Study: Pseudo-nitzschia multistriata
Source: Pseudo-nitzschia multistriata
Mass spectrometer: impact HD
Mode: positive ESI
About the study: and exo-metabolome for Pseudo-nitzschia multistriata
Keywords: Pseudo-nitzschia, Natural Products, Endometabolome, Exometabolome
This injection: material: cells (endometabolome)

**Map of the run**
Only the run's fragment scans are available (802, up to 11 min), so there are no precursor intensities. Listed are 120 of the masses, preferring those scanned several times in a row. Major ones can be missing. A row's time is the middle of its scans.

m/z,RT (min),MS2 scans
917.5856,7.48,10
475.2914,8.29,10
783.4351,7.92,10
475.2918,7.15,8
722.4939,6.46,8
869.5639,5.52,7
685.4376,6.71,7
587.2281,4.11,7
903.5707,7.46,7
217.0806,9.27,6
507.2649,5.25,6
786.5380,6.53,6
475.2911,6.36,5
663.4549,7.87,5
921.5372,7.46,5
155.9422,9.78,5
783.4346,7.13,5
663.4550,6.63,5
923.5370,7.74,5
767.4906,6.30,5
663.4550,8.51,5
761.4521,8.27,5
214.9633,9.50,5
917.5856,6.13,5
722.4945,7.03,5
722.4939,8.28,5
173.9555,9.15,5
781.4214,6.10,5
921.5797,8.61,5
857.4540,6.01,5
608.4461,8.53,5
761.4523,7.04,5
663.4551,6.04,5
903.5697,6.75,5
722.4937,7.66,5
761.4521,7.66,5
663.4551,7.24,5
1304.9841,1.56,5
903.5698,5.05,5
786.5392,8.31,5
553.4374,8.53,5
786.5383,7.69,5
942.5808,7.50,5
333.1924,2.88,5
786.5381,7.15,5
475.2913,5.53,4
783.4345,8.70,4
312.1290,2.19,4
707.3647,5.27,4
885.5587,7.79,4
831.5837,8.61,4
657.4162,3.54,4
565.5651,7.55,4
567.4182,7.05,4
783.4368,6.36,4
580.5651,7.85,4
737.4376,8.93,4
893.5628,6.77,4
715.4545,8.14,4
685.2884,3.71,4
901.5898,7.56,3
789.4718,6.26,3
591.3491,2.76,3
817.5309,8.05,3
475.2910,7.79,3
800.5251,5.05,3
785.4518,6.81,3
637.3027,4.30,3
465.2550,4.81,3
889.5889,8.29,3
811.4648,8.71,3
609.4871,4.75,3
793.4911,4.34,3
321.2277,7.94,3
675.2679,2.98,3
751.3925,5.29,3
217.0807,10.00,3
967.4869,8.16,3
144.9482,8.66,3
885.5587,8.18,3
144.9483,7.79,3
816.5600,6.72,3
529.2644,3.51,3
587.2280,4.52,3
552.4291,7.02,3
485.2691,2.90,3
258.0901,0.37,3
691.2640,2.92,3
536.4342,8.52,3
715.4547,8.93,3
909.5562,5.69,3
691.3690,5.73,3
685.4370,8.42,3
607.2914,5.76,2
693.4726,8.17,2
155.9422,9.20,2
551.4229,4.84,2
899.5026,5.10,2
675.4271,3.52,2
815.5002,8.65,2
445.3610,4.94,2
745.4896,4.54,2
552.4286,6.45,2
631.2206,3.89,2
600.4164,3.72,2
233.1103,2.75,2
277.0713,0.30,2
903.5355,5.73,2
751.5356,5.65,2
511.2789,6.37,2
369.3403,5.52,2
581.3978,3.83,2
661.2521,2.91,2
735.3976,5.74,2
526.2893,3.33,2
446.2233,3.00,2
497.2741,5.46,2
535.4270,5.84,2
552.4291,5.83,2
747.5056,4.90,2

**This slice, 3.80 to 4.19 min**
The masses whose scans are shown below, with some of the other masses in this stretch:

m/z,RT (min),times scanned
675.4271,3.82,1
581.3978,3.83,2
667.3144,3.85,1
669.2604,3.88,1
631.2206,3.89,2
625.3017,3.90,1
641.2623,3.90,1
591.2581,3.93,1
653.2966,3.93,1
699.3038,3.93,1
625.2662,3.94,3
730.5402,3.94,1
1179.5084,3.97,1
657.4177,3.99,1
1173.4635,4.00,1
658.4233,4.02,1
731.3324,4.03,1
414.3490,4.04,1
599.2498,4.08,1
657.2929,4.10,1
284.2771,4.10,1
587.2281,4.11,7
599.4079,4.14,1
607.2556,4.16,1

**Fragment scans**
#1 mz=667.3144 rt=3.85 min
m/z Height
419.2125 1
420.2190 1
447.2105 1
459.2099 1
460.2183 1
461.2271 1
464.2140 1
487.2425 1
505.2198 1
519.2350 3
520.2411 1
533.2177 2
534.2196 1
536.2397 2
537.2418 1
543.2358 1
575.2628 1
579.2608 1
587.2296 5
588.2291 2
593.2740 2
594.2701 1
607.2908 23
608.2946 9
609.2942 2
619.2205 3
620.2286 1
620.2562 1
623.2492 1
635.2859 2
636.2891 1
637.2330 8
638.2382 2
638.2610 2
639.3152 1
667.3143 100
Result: Tentative composition C38H43N4O7+. Estimated probability 0.62.
Peaks: 667.3143 C38H43N4O7+ precursor; 635.2859 C37H39N4O6+; 607.2908 C36H39N4O5+; 593.2740 C35H37N4O5+; 587.2296 C35H31N4O5+; 536.2397 C29H34N3O7+; 533.2177 C32H29N4O4+; 519.2350 C29H33N3O6+•; 419.2125 C29H27N2O+

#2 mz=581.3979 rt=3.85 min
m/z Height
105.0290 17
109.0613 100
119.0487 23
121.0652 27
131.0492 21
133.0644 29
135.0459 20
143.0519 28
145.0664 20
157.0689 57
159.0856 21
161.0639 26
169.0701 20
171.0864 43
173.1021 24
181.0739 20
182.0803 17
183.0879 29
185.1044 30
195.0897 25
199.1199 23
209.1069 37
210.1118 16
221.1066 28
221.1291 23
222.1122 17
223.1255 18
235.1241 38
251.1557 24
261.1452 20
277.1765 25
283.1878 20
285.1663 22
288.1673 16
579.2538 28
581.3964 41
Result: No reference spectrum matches. No formula scored well. Low-mass fragments fit 133.0644 C9H9O+, 121.0652 C8H9O+, 119.0487 C8H7O+.

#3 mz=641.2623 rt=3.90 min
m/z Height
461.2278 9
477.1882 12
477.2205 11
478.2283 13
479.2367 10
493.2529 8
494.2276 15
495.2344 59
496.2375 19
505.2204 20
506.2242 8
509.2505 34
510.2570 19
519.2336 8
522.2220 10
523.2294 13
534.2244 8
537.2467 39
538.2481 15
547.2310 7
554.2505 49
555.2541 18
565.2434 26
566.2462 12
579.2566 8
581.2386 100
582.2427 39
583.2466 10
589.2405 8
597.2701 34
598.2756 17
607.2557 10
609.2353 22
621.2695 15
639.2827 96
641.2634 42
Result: Tentative composition C35H37N4O8+.

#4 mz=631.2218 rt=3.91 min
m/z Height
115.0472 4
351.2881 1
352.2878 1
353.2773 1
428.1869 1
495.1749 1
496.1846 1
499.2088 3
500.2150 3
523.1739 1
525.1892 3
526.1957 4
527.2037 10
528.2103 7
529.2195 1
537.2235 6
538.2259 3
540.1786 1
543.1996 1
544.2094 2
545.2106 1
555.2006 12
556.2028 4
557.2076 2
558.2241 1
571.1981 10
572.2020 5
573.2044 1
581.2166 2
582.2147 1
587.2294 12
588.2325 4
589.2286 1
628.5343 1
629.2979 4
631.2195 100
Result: Ion C36H31N4O7+, likely [M+H]+ of C36H30N4O7; structure open.

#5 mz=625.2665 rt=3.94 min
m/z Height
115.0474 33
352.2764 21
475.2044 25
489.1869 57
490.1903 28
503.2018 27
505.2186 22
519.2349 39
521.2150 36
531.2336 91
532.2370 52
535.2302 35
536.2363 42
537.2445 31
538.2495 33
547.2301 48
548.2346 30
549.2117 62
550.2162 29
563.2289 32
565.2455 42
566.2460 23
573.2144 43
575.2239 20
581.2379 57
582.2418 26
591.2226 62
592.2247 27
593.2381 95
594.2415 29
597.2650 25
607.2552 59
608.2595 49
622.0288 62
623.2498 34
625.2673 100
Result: Ion C35H37N4O7+, likely [M+H]+ of C35H36N4O7; structure open.

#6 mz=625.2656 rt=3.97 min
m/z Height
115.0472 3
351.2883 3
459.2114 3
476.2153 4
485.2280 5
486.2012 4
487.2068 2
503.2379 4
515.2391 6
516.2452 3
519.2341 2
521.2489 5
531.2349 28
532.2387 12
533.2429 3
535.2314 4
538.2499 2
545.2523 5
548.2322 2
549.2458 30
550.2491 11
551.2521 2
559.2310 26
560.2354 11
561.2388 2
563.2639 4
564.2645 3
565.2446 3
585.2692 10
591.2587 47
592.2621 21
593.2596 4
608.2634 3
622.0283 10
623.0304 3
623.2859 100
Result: Tentative composition C35H37N4O7+. This scan alone may not settle the call.

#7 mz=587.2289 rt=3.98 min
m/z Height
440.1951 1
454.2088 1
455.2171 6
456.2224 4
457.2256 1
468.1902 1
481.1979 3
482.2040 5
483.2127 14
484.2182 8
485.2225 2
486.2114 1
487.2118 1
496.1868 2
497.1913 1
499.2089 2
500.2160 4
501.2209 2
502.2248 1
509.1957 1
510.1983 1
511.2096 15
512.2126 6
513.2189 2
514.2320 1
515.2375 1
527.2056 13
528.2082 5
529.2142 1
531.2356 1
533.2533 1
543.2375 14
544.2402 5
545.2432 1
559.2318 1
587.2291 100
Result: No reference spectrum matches. No formula scored well. Mass differences fit CO2 to 543.2375, C2H4O2 to 527.2056.

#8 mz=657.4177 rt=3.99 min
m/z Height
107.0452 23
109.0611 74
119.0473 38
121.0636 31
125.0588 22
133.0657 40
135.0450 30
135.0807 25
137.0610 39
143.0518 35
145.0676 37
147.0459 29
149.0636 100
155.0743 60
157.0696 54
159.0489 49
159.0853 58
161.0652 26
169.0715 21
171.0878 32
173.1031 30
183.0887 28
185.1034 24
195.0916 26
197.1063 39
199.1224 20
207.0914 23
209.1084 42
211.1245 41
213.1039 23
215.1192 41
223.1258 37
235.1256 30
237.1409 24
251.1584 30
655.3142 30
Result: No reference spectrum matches. No formula scored well. Low-mass fragments fit 173.1031 C6H13N4O2+, 171.0878 C6H11N4O2+, 135.0807 C9H11O+.

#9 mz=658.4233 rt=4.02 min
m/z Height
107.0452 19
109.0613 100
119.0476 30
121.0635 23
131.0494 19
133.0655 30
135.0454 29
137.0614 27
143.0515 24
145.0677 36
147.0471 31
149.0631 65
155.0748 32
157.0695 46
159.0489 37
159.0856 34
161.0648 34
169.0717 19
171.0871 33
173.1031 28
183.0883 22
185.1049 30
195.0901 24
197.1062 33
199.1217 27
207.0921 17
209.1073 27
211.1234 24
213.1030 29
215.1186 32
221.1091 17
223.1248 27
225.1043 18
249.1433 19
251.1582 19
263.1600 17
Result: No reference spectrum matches. No formula scored well. Low-mass fragments fit 173.1031 C6H13N4O2+, 171.0871 C6H11N4O2+, 169.0717 C6H9N4O2+.

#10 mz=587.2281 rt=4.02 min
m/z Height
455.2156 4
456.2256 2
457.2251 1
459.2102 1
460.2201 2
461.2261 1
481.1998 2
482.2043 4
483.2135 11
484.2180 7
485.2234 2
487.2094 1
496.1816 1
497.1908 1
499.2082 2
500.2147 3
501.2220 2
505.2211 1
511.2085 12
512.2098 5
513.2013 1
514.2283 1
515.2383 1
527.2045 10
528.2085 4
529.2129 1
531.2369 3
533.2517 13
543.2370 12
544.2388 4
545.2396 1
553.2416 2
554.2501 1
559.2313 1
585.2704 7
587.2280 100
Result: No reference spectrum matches. No formula scored well. Mass differences fit CO2 to 543.2370, C2H4O2 to 527.2045.

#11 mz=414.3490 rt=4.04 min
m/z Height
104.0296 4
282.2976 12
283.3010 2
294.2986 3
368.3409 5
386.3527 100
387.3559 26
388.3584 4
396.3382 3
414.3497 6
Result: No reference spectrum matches. Tentative formulas, best first: C26H44N3O+ 0.72. If right, neutral C26H43N3O, [M+H]+. Mass differences fit CO to 386.3527.

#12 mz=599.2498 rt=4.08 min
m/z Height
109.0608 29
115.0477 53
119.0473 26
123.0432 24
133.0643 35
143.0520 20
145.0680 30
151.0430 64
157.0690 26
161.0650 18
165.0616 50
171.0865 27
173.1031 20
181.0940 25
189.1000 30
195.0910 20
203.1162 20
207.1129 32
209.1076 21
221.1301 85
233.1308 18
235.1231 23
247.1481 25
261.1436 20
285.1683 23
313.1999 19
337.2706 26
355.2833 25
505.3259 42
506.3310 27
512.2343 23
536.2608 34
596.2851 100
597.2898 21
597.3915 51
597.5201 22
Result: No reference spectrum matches. No formula scored well. Low-mass fragments fit 173.1031 C6H13N4O2+, 133.0643 C9H9O+.

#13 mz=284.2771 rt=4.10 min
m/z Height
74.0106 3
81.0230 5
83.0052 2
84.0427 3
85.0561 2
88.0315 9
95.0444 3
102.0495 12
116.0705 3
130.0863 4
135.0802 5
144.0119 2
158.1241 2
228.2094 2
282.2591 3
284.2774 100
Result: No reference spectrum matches. No formula scored well.

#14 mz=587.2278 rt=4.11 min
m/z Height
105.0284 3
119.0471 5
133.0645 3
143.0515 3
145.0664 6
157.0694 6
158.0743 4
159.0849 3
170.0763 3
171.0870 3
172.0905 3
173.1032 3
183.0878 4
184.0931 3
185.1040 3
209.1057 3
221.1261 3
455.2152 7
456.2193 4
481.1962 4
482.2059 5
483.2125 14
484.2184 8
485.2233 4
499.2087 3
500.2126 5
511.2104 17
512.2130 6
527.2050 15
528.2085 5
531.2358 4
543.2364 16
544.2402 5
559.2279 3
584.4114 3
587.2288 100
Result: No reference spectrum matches. No formula scored well. Mass differences fit CO2 to 543.2364, C2H4O2 to 527.2050. Low-mass fragments fit 173.1032 C6H13N4O2+.

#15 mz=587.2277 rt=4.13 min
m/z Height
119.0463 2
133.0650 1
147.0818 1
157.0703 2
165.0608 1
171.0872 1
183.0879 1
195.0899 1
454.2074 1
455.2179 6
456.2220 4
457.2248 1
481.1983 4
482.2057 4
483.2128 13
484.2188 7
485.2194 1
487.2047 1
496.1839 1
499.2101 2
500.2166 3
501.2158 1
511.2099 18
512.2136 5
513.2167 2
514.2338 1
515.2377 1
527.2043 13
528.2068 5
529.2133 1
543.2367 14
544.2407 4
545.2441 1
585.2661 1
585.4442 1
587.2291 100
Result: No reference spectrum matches. Tentative formulas, best first: C26H39N2O11S+ 0.30. Mass differences fit CO2 to 543.2367, C2H4O2 to 527.2043. Low-mass fragments fit 171.0872 C6H11N4O2+.

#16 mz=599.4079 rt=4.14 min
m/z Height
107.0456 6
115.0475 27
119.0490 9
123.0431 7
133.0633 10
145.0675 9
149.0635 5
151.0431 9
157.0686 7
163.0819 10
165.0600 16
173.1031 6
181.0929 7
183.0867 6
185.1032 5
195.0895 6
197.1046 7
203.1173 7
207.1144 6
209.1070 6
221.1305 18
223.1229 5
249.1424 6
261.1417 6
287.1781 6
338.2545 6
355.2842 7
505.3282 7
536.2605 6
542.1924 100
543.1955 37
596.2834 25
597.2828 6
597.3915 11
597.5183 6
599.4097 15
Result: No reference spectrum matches. No formula scored well. Low-mass fragments fit 173.1031 C6H13N4O2+.

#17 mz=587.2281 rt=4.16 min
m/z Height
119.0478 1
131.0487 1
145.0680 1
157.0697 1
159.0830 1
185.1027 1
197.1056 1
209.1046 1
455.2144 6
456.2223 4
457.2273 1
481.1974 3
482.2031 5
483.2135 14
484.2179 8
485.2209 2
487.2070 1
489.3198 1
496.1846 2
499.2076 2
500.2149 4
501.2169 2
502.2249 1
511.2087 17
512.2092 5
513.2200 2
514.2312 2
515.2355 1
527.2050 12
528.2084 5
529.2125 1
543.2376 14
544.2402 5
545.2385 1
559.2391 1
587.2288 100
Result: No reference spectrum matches. Tentative formulas, best first: C26H39N2O11S+ 0.32. Mass differences fit CO2 to 543.2376, C2H4O2 to 527.2050.

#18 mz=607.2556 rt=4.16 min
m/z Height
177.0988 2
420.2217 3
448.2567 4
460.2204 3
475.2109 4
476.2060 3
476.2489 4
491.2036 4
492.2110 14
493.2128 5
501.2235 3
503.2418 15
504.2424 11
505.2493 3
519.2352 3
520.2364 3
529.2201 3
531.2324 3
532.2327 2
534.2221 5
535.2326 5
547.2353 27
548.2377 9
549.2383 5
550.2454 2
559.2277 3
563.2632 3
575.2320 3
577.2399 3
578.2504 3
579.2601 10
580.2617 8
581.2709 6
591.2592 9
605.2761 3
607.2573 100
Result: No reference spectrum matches. No formula scored well. Mass differences fit CO to 579.2601, C5H8O4 to 475.2109.

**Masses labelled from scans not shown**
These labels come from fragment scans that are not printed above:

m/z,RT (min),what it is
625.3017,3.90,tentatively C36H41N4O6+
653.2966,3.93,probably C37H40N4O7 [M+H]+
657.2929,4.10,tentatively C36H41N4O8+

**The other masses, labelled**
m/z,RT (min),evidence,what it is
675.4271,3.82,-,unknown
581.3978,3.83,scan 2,unknown
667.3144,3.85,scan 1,tentatively C38H43N4O7+
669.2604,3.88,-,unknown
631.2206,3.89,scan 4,probably C36H30N4O7 [M+H]+
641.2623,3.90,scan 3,tentatively C35H37N4O8+
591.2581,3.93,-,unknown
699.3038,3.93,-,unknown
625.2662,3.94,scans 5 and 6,probably C35H36N4O7 [M+H]+
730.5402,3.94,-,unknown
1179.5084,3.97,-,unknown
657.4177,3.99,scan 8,unknown
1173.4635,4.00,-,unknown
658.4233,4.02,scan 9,unknown
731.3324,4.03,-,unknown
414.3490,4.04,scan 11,unknown
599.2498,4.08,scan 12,unknown
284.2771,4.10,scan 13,unknown
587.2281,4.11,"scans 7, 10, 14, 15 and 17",unknown
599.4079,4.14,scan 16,unknown
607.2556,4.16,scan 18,unknown